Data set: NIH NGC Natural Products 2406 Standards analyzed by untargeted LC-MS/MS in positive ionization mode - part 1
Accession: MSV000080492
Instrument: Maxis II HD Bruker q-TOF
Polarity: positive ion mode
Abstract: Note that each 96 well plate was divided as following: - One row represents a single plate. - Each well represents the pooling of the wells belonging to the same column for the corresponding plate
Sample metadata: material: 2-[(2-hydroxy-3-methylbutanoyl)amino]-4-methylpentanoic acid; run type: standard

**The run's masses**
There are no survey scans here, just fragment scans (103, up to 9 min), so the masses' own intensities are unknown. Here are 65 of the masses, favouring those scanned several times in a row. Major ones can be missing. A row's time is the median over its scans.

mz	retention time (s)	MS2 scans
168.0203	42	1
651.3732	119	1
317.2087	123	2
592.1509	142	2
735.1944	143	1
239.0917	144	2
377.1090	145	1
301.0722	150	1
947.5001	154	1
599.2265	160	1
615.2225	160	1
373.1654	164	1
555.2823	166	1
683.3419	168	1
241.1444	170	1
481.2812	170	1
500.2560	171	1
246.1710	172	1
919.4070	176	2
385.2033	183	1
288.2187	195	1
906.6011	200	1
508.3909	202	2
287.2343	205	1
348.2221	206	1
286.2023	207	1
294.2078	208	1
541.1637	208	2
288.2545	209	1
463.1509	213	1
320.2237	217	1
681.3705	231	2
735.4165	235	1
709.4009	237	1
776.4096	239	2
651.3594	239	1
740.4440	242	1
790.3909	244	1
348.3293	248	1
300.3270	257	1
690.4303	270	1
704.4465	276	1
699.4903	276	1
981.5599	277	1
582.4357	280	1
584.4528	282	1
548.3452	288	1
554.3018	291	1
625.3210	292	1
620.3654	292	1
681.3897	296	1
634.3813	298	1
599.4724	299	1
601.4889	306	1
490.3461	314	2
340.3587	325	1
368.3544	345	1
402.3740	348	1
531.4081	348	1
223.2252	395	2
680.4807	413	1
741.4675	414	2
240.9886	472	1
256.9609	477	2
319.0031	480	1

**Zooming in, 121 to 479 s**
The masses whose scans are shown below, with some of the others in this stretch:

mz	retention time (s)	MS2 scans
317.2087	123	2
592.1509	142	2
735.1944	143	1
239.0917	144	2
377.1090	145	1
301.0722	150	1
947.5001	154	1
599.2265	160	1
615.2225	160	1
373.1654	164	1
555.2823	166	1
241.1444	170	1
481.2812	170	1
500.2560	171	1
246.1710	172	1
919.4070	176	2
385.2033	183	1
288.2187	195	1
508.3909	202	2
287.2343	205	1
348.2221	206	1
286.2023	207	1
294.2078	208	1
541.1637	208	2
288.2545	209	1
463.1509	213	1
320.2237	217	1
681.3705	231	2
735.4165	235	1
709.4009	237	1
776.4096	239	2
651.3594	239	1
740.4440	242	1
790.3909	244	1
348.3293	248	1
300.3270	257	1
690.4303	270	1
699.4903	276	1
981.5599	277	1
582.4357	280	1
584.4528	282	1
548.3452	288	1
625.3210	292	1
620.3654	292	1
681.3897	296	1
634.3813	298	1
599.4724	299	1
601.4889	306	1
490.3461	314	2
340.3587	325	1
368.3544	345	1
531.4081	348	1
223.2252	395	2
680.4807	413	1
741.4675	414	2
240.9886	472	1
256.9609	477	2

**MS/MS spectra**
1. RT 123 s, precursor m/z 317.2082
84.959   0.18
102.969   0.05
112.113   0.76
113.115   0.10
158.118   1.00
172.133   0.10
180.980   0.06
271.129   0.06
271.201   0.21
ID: Likely formula C15H28N2O5 ([M+H]+, ion C15H29N2O5+). Confidence 0.94. Likely class: Carboxylic acids and derivatives.
Candidates for C15H28N2O5 [M+H]+, with the chance of each:
  CC(C)CC(NC(=O)C(C)NC(CC(C)C)C(=O)O)C(=O)O (in silico): 9%
  CCC(C)C(NC(=O)C(C)NC(CC(C)C)C(=O)O)C(=O)O (in silico): 4%
  none of these: 87%

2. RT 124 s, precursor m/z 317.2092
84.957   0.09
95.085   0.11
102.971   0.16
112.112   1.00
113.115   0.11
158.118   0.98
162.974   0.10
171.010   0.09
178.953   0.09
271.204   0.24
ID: Neutral losses: CH2O2 to 271.204. Likely formula C15H28N2O5 ([M+H]+, ion C15H29N2O5+). A better scan would help confirm this. Confidence 0.93.
Candidates for C15H28N2O5 [M+H]+, with the chance of each:
  CC(C)CC(NC(=O)C(C)NC(CC(C)C)C(=O)O)C(=O)O (in silico): 8%
  CCC(C)C(NC(=O)C(C)NC(CC(C)C)C(=O)O)C(=O)O (in silico): 3%
  none of these: 89%

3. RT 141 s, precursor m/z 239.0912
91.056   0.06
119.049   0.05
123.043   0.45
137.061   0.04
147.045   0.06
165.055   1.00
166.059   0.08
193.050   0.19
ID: Neutral losses: C2H6O to 193.050. Likely formula C12H14O5 ([M+H]+, ion C12H15O5+). Confidence 0.73.

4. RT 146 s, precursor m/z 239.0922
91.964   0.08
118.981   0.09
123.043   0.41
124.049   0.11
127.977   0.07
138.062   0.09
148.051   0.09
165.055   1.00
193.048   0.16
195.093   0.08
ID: Neutral losses: C2H6O to 193.048. [M+H]+ of C12H14O5; a weak lead is ethyl 2-(2-acetyl-3,5-dihydroxyphenyl)acetate, CCOC(=O)Cc1cc(O)cc(O)c1C(C)=O or something close to it. Confidence 0.58.
Candidates for C12H14O5 [M+H]+, with the chance of each:
  ethyl 2-(2-acetyl-3,5-dihydroxyphenyl)acetate, CCOC(=O)Cc1cc(O)cc(O)c1C(C)=O: 41%
  none of these: 59%

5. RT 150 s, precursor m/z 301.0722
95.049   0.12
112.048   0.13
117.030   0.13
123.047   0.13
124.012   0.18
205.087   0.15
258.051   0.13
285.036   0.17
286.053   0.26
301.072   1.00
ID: Best ion formula, uncertain: C16H13O6+.

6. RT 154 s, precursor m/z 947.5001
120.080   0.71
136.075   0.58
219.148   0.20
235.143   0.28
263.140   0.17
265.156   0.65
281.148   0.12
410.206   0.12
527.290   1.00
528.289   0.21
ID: Best ion formula, uncertain: C52H67N8O9+. Confidence 0.54.

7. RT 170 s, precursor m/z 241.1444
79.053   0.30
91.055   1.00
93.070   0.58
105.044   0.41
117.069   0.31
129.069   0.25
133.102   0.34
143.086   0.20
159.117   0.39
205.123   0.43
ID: The ion is C13H21O4+. Confidence 0.96.

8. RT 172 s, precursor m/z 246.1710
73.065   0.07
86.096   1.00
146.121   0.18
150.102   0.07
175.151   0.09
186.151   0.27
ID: The ion is C12H24NO4+. Confidence 1.00.

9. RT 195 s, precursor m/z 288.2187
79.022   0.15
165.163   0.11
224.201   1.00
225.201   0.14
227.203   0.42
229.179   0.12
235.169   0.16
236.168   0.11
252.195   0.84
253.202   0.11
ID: Neutral losses: CH2O2 + H2O to 224.201. Best ion formula, uncertain: C15H30NO4+. Confidence 0.78.

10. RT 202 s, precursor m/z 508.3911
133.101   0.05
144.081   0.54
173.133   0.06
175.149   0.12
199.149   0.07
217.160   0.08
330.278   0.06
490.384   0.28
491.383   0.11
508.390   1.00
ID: Neutral losses: H2O to 490.384. [M+H]+ of C32H49N3O2, probably CC1(O)CCC2(CCC(=O)NCCc3c[nH]c4ccccc34)C(NCC3CCCCC3)CC(C)(C)C2C1. Confidence 0.72.
Candidates for C32H49N3O2 [M+H]+, with the chance of each:
  CC1(O)CCC2(CCC(=O)NCCc3c[nH]c4ccccc34)C(NCC3CCCCC3)CC(C)(C)C2C1: 72%
  none of these: 28%

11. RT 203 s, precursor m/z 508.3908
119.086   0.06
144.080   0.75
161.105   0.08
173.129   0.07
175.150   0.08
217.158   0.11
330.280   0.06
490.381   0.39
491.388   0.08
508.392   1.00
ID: Neutral losses: H2O to 490.381. [M+H]+ of C32H49N3O2, probably CC1(O)CCC2(CCC(=O)NCCc3c[nH]c4ccccc34)C(NCC3CCCCC3)CC(C)(C)C2C1. Confidence 0.72.
Candidates for C32H49N3O2 [M+H]+, with the chance of each:
  CC1(O)CCC2(CCC(=O)NCCc3c[nH]c4ccccc34)C(NCC3CCCCC3)CC(C)(C)C2C1: 72%
  none of these: 28%

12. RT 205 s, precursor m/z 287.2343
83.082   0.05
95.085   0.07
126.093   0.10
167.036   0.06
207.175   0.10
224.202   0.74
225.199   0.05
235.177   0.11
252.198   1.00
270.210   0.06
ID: Best ion formula, uncertain: C20H31O+. A better scan would help confirm this.

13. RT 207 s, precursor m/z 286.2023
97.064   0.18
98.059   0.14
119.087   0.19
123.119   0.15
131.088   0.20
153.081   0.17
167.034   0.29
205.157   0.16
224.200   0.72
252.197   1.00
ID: The ion is C15H28NO4+.

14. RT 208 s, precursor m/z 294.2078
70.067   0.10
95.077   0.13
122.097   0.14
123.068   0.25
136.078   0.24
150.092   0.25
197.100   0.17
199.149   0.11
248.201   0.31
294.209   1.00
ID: Neutral losses: CH2O2 to 248.201. Best ion formula, uncertain: C17H28NO3+. Confidence 0.77.
Candidates for C17H27NO3 [M+H]+, with the chance of each:
  COc1ccc(NC(CC(C)C)(CC(C)C)C(=O)O)cc1: 8%
  2-(2-amino-5-methoxyphenyl)decanoic acid, CCCCCCCCC(C(=O)O)c1cc(OC)ccc1N: 4%
  none of these: 88%

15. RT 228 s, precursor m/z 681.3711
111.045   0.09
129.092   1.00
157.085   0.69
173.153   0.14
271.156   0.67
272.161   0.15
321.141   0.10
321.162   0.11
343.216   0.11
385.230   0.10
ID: CCC(C)C(OC(C)=O)C(=O)OC(C(=O)OC(C(=O)OC(C(=O)OCC(O)C(O)C(O)C(O)CO)C(C)CC)C(C)CC)C(C)CC; C32H56O15, [M+H]+. No standard was run. Confidence 1.00.
Candidates for C32H56O15 [M+H]+, with the chance of each:
  CCC(C)C(OC(C)=O)C(=O)OC(C(=O)OC(C(=O)OC(C(=O)OCC(O)C(O)C(O)C(O)CO)C(C)CC)C(C)CC)C(C)CC: 100%
  none of these: 0%

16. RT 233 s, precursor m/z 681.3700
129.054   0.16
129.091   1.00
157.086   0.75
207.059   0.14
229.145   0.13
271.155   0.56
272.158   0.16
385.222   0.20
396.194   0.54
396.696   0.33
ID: [M+H]+ of C32H56O15, probably CCC(C)C(OC(C)=O)C(=O)OC(C(=O)OC(C(=O)OC(C(=O)OCC(O)C(O)C(O)C(O)CO)C(C)CC)C(C)CC)C(C)CC. Confidence 0.78.
Candidates for C32H56O15 [M+H]+, with the chance of each:
  CCC(C)C(OC(C)=O)C(=O)OC(C(=O)OC(C(=O)OC(C(=O)OCC(O)C(O)C(O)C(O)CO)C(C)CC)C(C)CC)C(C)CC: 78%
  CCC(C)C(O)C(=O)OC(C(=O)OC(C(=O)OC(C(=O)OCC(O)C(O)C(OC(C)=O)C(O)CO)C(C)CC)C(C)CC)C(C)CC (in silico): 4%
  none of these: 18%

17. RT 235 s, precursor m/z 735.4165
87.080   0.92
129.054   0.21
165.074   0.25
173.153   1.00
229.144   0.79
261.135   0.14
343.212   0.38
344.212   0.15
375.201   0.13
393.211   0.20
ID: The ion is C36H63O15+. Confidence 0.99. Likely class: Peptidomimetics.

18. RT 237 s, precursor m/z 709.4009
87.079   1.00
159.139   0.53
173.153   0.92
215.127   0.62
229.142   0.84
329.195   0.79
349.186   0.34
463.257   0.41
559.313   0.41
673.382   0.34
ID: Neutral losses: 2 H2O to 673.382. Likely formula C34H60O15 ([M+H]+, ion C34H61O15+). Confidence 0.80.
Candidates for C34H60O15 [M+H]+, with the chance of each:
  CCC(C)C(O)C(=O)OC(C(=O)OC(C(=O)OC(C(=O)OC(C(=O)OCC(O)C(O)C(O)CO)C(C)CC)C(C)CC)C(C)CC)C(C)C: 44%
  CCC(C)C(O)C(=O)OC(C(=O)OC(C(=O)OC(C(=O)OC(C(=O)OCC(O)C(O)CO)C(C)C(C)O)C(C)CC)C(C)CC)C(C)CC (in silico): 3%
  none of these: 53%

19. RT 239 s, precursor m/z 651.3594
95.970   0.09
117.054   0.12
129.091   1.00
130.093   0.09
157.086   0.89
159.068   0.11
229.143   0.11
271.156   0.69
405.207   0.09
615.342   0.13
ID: Likely formula C31H54O14 ([M+H]+, ion C31H55O14+). Confidence 0.96. Likely class: Peptidomimetics.
Candidates for C31H54O14 [M+H]+, with the chance of each:
  CCC(C)C(OC(C)=O)C(=O)OC(C(=O)OC(C(=O)OC(C(=O)OCC(O)C(O)C(O)CO)C(C)CC)C(C)CC)C(C)CC (in silico): 14%
  none of these: 86%

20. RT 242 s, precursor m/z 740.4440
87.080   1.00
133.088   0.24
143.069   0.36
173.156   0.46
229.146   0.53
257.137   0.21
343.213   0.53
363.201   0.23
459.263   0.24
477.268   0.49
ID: The ion is C35H66NO15+. Confidence 0.98.

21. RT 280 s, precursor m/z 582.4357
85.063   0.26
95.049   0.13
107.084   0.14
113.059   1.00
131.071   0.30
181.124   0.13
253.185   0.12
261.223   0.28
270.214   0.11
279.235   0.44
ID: Best ion formula, uncertain: C33H60NO7+. Confidence 0.52.

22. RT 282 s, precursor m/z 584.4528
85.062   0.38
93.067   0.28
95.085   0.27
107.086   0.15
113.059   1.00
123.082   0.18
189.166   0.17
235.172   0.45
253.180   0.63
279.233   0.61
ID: Best ion formula, uncertain: C33H62NO7+. Confidence 0.54.
Candidates for C33H58O7 [M+NH4]+, with the chance of each:
  Antibiotic X 14889D, CCC(C(=O)C(C)C(O)C(C)C1OC(O)(CC)C(C)CC1C)C1OC(C)(C23OC(C)C(CC)(CC2C)O3)CC1C: 21%
  C=CCC(C)C=C(C)C(O)C(C)C=CCCC(O)C(C)C(O)C(C)C(O)C(C)C1OC(C(C)C(=O)O)CCC1C: 4%
  none of these: 75%

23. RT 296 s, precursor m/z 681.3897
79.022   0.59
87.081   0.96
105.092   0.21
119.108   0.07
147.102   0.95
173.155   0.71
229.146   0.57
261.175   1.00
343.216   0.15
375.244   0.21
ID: Best ion formula, uncertain: C40H55O9+. What was isolated is the M+2 isotope of that ion. Confidence 0.60.

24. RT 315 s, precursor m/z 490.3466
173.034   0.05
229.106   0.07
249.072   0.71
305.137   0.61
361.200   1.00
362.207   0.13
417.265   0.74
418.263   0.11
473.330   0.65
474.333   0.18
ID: Best ion formula, uncertain: C29H49NO3P+. A better scan would help confirm this. Some main peaks are unassigned, so the spectrum may be mixed.

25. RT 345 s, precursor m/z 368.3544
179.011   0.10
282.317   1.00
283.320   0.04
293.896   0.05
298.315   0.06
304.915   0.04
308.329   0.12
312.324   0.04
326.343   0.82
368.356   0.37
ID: The ion is C23H46NO2+. Confidence 0.98.

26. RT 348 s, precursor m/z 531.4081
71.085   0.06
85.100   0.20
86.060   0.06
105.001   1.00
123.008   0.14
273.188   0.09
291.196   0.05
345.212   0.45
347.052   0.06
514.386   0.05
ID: Likely formula C30H58O5S ([M+H]+, ion C30H59O5S+). Confidence 0.95.
Candidates for C30H58O5S [M+H]+, with the chance of each:
  Didodecyl 3,3'-sulphinylbispropionate, CCCCCCCCCCCCOC(=O)CC[S+]([O-])CCC(=O)OCCCCCCCCCCCC: 44%
  CCCCCCCCCCCCOC(=O)CCSCCC(=O)OCCCCCCC(O)CCCCC: 4%
  CCCCCCCCCCCCOC(=O)CCSCC(O)C(=O)OCCCCCCCCCCCC: 3%
  CCCCCCCCCCCCOC(=O)CCSCCC(=O)OCCCCCCCCCCCCO (in silico): 3%
  none of these: 46%

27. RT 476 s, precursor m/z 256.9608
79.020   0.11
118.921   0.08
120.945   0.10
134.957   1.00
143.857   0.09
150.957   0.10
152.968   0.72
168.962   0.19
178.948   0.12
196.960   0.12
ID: Likely inorganic or metal-containing ion. Confidence 0.80.

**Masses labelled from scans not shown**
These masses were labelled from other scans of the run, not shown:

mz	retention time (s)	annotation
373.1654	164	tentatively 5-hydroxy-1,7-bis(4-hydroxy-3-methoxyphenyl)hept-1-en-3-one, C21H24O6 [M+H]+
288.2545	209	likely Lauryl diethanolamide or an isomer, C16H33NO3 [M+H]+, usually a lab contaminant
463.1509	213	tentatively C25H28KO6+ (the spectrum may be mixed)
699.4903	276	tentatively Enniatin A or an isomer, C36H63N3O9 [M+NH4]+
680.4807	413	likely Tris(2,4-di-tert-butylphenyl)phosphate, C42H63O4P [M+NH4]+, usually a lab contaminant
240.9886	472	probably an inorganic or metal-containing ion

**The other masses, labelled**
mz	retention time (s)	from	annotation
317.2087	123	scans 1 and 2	probably C15H28N2O5 [M+H]+
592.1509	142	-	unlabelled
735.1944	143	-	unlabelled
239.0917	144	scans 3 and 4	tentatively ethyl 2-(2-acetyl-3,5-dihydroxyphenyl)acetate or an isomer, C12H14O5 [M+H]+
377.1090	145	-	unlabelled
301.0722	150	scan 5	tentatively C16H13O6+
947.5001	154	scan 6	tentatively C52H67N8O9+
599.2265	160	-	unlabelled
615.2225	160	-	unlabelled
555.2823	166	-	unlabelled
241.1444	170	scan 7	C13H21O4+
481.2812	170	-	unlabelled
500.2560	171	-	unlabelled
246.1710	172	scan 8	C12H24NO4+
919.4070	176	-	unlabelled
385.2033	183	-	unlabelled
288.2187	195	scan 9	tentatively C15H30NO4+
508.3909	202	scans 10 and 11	likely CC1(O)CCC2(CCC(=O)NCCc3c[nH]c4ccccc34)C(NCC3CCCCC3)CC(C)(C)C2C1, C32H49N3O2 [M+H]+
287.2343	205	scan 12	tentatively C20H31O+
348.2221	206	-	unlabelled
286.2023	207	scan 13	probably C15H28NO4+
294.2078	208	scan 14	tentatively C17H28NO3+
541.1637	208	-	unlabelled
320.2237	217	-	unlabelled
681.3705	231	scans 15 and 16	CCC(C)C(OC(C)=O)C(=O)OC(C(=O)OC(C(=O)OC(C(=O)OCC(O)C(O)C(O)C(O)CO)C(C)CC)C(C)CC)C(C)CC, C32H56O15 [M+H]+
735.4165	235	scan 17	C36H63O15+
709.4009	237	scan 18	probably C34H60O15 [M+H]+
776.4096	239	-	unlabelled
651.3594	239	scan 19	probably C31H54O14 [M+H]+
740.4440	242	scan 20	C35H66NO15+
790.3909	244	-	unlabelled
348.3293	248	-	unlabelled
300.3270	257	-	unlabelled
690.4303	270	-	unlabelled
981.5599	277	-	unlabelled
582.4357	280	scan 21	tentatively C33H60NO7+
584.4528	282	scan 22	tentatively C33H62NO7+
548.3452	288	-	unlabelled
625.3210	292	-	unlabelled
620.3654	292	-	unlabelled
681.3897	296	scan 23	perhaps an isotope peak of C40H55O9+
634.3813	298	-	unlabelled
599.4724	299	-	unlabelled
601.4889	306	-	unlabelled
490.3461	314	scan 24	tentatively C29H49NO3P+ (the spectrum may be mixed)
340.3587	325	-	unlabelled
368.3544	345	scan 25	C23H46NO2+
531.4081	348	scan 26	probably C30H58O5S [M+H]+
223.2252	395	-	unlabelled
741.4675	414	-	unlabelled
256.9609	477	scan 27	probably an inorganic or metal-containing ion